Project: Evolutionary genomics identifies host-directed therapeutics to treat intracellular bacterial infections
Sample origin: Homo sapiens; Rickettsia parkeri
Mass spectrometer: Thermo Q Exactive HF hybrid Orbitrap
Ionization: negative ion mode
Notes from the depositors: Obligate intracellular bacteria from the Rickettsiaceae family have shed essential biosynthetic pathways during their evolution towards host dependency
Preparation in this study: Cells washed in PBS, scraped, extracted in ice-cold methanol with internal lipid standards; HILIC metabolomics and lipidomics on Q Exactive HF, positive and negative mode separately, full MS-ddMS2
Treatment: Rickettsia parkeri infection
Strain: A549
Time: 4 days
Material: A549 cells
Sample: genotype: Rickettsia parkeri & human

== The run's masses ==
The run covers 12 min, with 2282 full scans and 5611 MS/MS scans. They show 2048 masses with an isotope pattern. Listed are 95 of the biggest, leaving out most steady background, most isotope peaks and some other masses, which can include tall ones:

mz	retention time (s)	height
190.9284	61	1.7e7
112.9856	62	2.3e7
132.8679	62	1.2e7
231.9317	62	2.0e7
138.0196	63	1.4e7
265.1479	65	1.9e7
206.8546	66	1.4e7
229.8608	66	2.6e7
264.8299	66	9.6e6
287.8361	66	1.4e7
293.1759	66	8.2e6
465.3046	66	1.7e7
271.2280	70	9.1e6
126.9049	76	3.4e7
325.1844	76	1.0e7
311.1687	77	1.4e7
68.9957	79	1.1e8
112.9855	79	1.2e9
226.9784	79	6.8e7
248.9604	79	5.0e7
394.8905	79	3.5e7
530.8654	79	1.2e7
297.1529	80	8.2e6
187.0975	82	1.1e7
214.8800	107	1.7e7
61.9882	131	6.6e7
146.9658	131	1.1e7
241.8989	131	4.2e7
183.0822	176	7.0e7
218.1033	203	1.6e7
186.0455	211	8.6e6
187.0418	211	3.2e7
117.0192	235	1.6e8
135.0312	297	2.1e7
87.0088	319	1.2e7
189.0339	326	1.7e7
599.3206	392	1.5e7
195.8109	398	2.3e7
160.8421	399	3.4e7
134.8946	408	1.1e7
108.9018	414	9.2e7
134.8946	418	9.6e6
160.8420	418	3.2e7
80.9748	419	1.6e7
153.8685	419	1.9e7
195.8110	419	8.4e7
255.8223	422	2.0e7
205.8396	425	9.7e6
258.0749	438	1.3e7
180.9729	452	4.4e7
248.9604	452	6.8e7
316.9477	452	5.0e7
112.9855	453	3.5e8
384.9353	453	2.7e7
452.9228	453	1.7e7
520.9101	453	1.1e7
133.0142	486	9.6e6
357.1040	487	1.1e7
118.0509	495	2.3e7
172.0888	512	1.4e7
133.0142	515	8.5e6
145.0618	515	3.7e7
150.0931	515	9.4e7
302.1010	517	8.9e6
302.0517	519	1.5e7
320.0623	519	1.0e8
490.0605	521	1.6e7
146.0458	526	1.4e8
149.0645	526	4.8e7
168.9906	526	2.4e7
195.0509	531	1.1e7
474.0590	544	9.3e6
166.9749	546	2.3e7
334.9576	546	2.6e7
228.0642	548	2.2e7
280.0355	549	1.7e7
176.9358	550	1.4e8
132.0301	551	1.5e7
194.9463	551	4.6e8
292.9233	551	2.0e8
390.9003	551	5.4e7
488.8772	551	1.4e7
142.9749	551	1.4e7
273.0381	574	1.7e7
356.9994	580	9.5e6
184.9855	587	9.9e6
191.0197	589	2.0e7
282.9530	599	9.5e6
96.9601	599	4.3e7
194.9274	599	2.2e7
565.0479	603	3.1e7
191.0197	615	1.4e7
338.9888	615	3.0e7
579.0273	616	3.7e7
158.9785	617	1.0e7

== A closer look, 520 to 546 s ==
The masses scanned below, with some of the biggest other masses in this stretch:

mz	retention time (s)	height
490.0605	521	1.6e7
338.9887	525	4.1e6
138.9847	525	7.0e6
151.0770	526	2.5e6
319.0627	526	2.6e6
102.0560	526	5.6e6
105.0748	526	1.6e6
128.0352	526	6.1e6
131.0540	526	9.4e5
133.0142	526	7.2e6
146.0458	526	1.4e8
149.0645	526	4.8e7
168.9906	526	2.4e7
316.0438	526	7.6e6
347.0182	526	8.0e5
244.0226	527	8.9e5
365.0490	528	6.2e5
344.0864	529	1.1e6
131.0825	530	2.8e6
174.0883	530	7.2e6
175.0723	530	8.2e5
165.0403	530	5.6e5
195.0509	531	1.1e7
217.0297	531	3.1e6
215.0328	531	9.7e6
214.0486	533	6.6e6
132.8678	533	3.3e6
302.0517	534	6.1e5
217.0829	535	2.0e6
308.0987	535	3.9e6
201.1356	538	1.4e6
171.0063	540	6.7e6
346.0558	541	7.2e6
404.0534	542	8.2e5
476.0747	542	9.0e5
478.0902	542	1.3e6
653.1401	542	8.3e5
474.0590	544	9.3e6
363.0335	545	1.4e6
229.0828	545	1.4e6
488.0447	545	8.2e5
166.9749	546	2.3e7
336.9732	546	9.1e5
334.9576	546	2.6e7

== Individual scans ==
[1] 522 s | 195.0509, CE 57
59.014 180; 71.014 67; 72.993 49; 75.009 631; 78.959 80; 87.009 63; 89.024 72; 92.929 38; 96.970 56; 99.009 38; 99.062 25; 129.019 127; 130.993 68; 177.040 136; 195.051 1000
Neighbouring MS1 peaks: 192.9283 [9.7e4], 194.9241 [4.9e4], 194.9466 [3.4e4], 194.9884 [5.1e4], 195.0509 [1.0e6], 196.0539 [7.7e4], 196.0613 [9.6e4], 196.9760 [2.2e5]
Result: Formula C6H12O7, ion [M-H]-. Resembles Gluconic acid (O=C(O)C(O)C(O)C(O)C(O)CO) but not peak for peak; possibly an isomer.
Annotated peaks:
- 195.051 C6H11O7- precursor
- 177.040 C6H9O6-
- 129.019 C5H5O4-
- 99.009 C4H3O3-
- 89.024 C3H5O3-
- 87.009 C3H3O3-
- 75.009 C2H3O3-
- 72.993 C2HO3-
- 71.014 C3H3O2-
- 59.014 C2H3O2-

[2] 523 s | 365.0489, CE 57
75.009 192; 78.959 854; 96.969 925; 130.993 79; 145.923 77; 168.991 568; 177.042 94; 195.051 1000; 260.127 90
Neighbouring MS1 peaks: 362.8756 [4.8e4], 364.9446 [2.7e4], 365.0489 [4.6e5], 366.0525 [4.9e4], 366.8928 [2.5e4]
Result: Composition C9H18O13P-; not identified further. Estimated probability 0.99. Class: Organooxygen compounds.
Annotated peaks:
- 195.051 C6H11O7-
- 168.991 C3H6O6P-
- 96.969 H2O4P-
- 78.959 O3P-
- 75.009 C2H3O3-

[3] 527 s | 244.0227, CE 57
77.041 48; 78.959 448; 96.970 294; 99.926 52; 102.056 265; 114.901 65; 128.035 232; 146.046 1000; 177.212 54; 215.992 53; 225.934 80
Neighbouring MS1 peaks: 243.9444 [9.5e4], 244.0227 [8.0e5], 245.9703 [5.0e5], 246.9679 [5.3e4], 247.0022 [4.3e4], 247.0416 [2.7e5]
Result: Tentative composition C5H11NO8P-. Estimated probability 0.72.
Annotated peaks:
- 215.992 C3H7NO8P-
- 146.046 C5H8NO4-
- 128.035 C5H6NO3-
- 102.056 C4H8NO2-
- 96.970 H2O4P-
- 78.959 O3P-

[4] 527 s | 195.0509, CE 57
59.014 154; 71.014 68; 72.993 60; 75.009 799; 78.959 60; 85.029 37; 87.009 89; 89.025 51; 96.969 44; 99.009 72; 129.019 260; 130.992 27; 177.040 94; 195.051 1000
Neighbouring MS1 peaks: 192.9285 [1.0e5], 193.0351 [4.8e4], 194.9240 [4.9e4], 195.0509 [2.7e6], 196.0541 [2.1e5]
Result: [M-H]- of C6H12O7. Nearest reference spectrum Gluconic acid, O=C(O)C(O)C(O)C(O)C(O)CO; the fit is partial, so an isomer is as likely.
Annotated peaks:
- 195.051 C6H11O7- precursor
- 177.040 C6H9O6-
- 129.019 C5H5O4-
- 99.009 C4H3O3-
- 89.025 C3H5O3-
- 87.009 C3H3O3-
- 85.029 C4H5O2-
- 75.009 C2H3O3-
- 72.993 C2HO3-
- 71.014 C3H3O2-
- 59.014 C2H3O2-

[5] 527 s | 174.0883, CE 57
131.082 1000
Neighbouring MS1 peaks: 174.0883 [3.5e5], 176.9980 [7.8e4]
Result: Ion C6H12N3O3-, likely [M-H]- of C6H13N3O3; structure open. Estimated probability 0.98. Class: Carboxylic acids and derivatives.
Annotated peaks:
- 131.082 C5H11N2O2-
Chance of each structure for C6H13N3O3 [M-H]-:
- Citrulline, NC(=O)NCCCC(N)C(=O)O (0.32)
- 5-amino-2-(carbamoylamino)pentanoic acid, NCCCC(NC(N)=O)C(=O)O (0.03)
- none of these (0.65)

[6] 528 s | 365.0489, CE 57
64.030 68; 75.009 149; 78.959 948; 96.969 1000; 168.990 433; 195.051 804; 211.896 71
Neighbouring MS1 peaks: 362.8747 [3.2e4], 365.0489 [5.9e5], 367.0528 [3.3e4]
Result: Composition C9H18O13P-; not identified further. Estimated probability 0.99. Class: Organooxygen compounds.
Annotated peaks:
- 195.051 C6H11O7-
- 168.990 C3H6O6P-
- 96.969 H2O4P-
- 78.959 O3P-
- 75.009 C2H3O3-

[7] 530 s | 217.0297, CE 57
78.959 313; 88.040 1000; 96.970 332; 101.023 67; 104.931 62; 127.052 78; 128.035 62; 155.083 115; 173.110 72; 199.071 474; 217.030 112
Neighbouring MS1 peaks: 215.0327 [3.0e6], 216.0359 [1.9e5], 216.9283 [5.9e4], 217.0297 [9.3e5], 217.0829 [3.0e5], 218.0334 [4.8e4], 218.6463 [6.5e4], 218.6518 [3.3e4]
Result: Composition C5H12O7P-; not identified further. The selected precursor is its M+2 isotope peak.

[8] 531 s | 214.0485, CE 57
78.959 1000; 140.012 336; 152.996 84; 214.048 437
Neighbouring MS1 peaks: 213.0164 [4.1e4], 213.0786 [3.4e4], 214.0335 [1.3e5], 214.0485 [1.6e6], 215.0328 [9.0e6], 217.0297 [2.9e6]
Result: Composition C5H13NO6P-; not identified further. Estimated probability 1.00. Class: Glycerophospholipids.
Annotated peaks:
- 214.048 C5H13NO6P- precursor
- 152.996 C3H6O5P-
- 140.012 C2H7NO4P-
- 78.959 O3P-

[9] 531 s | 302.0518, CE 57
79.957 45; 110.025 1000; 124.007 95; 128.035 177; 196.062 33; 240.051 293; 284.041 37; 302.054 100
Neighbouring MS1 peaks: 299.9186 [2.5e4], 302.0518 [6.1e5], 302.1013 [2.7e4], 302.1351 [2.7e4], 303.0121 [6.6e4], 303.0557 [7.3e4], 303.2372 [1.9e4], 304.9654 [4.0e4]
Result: Composition C11H12NO9-; not identified further. Estimated probability 1.00.
Annotated peaks:
- 302.054 C11H12NO9- precursor
- 240.051 C10H10NO6-
- 128.035 C5H6NO3-
- 110.025 C5H4NO2-

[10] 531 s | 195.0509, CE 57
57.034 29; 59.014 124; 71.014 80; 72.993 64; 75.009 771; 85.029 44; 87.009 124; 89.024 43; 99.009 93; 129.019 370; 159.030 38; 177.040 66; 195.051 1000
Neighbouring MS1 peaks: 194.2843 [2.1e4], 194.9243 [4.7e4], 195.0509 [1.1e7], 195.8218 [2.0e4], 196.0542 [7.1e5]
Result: Tentative: Gluconic acid (C6H12O7, [M-H]-), O=C(O)C(O)C(O)C(O)C(O)CO, or a close isomer. (Organooxygen compounds).
Annotated peaks:
- 195.051 C6H11O7- precursor
- 177.040 C6H9O6-
- 159.030 C6H7O5-
- 129.019 C5H5O4-
- 99.009 C4H3O3-
- 89.024 C3H5O3-
- 87.009 C3H3O3-
- 85.029 C4H5O2-
- 75.009 C2H3O3-
- 72.993 C2HO3-
- 71.014 C3H3O2-
- 59.014 C2H3O2-
- 57.034 C3H5O-

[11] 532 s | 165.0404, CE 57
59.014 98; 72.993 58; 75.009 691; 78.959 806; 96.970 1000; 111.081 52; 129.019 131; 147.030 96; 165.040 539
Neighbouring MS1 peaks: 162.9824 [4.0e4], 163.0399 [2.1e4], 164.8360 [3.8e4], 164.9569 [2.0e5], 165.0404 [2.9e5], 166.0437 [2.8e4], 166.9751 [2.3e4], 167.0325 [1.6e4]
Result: Composition C5H9O6-; not identified further. Much of the strong signal is not assigned to this ion.

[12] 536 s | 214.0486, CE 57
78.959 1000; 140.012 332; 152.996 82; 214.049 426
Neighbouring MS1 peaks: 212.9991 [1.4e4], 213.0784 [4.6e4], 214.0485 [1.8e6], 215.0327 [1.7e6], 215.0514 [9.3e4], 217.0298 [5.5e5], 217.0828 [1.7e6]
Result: Composition C5H13NO6P-; not identified further. Estimated probability 1.00.
Annotated peaks:
- 214.049 C5H13NO6P- precursor
- 152.996 C3H6O5P-
- 140.012 C2H7NO4P-
- 78.959 O3P-

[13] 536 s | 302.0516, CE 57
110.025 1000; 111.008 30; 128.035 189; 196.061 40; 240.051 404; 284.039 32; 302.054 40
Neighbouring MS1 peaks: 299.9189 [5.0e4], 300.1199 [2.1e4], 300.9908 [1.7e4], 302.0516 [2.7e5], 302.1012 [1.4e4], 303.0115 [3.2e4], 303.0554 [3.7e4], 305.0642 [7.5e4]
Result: Ion C11H12NO9-, likely [M-H]- of C11H13NO9; structure open. Estimated probability 0.98. Class: Carboxylic acids and derivatives.
Annotated peaks:
- 302.054 C11H12NO9- precursor
- 240.051 C10H10NO6-
- 196.061 C9H10NO4-
- 128.035 C5H6NO3-
- 110.025 C5H4NO2-
Chance of each structure for C11H13NO9 [M-H]-:
- O=C(O)CCC(C(=O)O)N1C(=O)CC(O)(CC(=O)O)C1=O (0.12)
- O=C(O)C=C(CC(=O)NC(CCC(=O)O)C(=O)O)C(=O)O (in silico) (0.11)
- none of these (0.77)

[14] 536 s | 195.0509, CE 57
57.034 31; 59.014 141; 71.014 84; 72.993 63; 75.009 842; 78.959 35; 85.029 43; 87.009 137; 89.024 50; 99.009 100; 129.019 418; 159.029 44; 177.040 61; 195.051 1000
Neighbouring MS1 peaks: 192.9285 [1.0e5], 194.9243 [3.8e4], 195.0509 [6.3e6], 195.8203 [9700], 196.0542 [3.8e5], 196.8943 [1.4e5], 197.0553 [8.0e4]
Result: [M-H]- of C6H12O7. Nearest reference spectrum Gluconic acid, OCC(O)C(O)C(O)C(O)C(=O)O; the fit is partial, so an isomer is as likely. Compound class: Organic oxygen compounds > Organooxygen compounds.
Annotated peaks:
- 195.051 C6H11O7- precursor
- 177.040 C6H9O6-
- 159.029 C6H7O5-
- 129.019 C5H5O4-
- 99.009 C4H3O3-
- 89.024 C3H5O3-
- 87.009 C3H3O3-
- 85.029 C4H5O2-
- 75.009 C2H3O3-
- 72.993 C2HO3-
- 71.014 C3H3O2-
- 59.014 C2H3O2-
- 57.034 C3H5O-

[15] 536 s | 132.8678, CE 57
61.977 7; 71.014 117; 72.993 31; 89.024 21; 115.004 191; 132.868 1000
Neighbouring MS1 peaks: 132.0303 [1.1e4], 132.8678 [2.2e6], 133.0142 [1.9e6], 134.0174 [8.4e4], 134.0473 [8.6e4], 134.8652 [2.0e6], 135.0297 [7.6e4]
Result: Unknown.

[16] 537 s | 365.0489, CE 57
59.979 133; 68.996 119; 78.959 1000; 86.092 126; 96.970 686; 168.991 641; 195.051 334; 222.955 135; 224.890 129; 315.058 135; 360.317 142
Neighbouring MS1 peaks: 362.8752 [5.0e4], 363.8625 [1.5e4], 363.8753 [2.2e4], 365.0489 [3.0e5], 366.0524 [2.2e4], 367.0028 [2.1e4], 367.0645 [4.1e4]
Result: Composition C9H18O13P-; not identified further. Estimated probability 0.99. Class: Organooxygen compounds.
Annotated peaks:
- 195.051 C6H11O7-
- 168.991 C3H6O6P-
- 96.970 H2O4P-
- 78.959 O3P-

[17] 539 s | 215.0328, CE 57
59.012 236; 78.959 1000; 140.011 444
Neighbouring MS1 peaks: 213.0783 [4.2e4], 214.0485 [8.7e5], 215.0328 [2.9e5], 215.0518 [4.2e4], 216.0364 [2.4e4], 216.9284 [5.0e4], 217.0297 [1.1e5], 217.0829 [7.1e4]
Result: Tentative composition C5H12O7P-. Estimated probability 0.68.
Annotated peaks:
- 78.959 O3P-
Chance of each structure for C5H13O7P [M-H]-:
- 2-C-Methylerythritol 4-phosphate, CC(O)(CO)C(O)COP(=O)(O)O (0.11)
- none of these (0.89)

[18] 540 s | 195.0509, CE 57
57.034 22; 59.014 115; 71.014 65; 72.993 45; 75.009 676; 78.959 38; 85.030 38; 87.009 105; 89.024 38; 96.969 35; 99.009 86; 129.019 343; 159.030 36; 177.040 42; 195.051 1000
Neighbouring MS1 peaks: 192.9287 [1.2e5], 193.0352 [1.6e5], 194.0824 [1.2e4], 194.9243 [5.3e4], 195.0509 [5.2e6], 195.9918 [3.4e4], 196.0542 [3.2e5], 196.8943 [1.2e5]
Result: Level 3: C6H12O7 | [M-H]- | Gluconic acid or isomer | O=C(O)C(O)C(O)C(O)C(O)CO.
Annotated peaks:
- 195.051 C6H11O7- precursor
- 177.040 C6H9O6-
- 159.030 C6H7O5-
- 129.019 C5H5O4-
- 99.009 C4H3O3-
- 89.024 C3H5O3-
- 87.009 C3H3O3-
- 85.030 C4H5O2-
- 75.009 C2H3O3-
- 72.993 C2HO3-
- 71.014 C3H3O2-
- 59.014 C2H3O2-
- 57.034 C3H5O-

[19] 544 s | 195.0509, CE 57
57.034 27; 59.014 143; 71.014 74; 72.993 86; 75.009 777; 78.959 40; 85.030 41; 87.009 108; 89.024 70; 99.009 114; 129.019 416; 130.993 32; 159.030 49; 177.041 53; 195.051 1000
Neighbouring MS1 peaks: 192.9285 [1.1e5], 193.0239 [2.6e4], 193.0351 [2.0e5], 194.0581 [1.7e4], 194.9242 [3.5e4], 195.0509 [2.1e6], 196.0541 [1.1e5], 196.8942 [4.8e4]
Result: [M-H]- of C6H12O7. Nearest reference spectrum Gluconic acid, O=C(O)C(O)C(O)C(O)C(O)CO; the fit is partial, so an isomer is as likely.
Annotated peaks:
- 195.051 C6H11O7- precursor
- 177.041 C6H9O6-
- 159.030 C6H7O5-
- 129.019 C5H5O4-
- 99.009 C4H3O3-
- 89.024 C3H5O3-
- 87.009 C3H3O3-
- 85.030 C4H5O2-
- 75.009 C2H3O3-
- 72.993 C2HO3-
- 71.014 C3H3O2-
- 59.014 C2H3O2-
- 57.034 C3H5O-

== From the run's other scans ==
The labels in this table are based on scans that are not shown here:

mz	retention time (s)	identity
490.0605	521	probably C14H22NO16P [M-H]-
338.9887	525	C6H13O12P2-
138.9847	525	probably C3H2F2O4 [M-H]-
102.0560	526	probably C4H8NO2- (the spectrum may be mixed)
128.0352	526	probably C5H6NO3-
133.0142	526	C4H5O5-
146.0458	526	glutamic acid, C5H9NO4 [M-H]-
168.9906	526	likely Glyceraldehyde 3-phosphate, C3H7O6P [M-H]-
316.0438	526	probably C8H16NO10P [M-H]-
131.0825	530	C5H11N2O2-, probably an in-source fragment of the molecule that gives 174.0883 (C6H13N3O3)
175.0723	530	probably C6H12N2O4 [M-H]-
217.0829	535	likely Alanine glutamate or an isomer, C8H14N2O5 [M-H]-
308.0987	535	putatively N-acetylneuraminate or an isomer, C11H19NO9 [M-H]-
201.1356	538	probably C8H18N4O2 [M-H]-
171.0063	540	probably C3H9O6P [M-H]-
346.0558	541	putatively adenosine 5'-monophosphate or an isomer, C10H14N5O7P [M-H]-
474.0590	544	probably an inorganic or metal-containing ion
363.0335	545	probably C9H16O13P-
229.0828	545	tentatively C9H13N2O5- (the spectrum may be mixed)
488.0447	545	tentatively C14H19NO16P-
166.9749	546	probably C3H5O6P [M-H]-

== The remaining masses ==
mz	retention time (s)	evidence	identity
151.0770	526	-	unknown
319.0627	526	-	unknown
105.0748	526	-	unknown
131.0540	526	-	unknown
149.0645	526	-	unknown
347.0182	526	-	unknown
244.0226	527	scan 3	tentatively C5H11NO8P-
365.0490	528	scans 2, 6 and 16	C9H18O13P-
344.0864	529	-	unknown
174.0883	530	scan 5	probably C6H13N3O3 [M-H]-
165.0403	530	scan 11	probably C5H9O6- (the spectrum may be mixed)
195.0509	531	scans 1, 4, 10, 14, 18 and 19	tentatively Gluconic acid or an isomer, C6H12O7 [M-H]-
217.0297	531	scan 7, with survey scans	probably an isotope peak of 215.0328
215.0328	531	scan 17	tentatively C5H12O7P-
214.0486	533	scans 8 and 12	C5H13NO6P-
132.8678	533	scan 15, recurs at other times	unknown (perhaps background, or a peak's tail)
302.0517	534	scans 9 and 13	probably C11H13NO9 [M-H]-
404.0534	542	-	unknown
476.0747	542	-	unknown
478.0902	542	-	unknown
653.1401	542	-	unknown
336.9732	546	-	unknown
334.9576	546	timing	probably [2M-H]- of the molecule that gives 166.9749 (C3H5O6P)

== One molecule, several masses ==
- At 530 s, 2 masses probably come from one molecule, C6H13N3O3: 174.0883 [M-H]- and 131.0825 fragment.
- At 546 s, 2 masses probably come from one molecule, C3H5O6P: 166.9749 [M-H]- and 334.9576 [2M-H]-.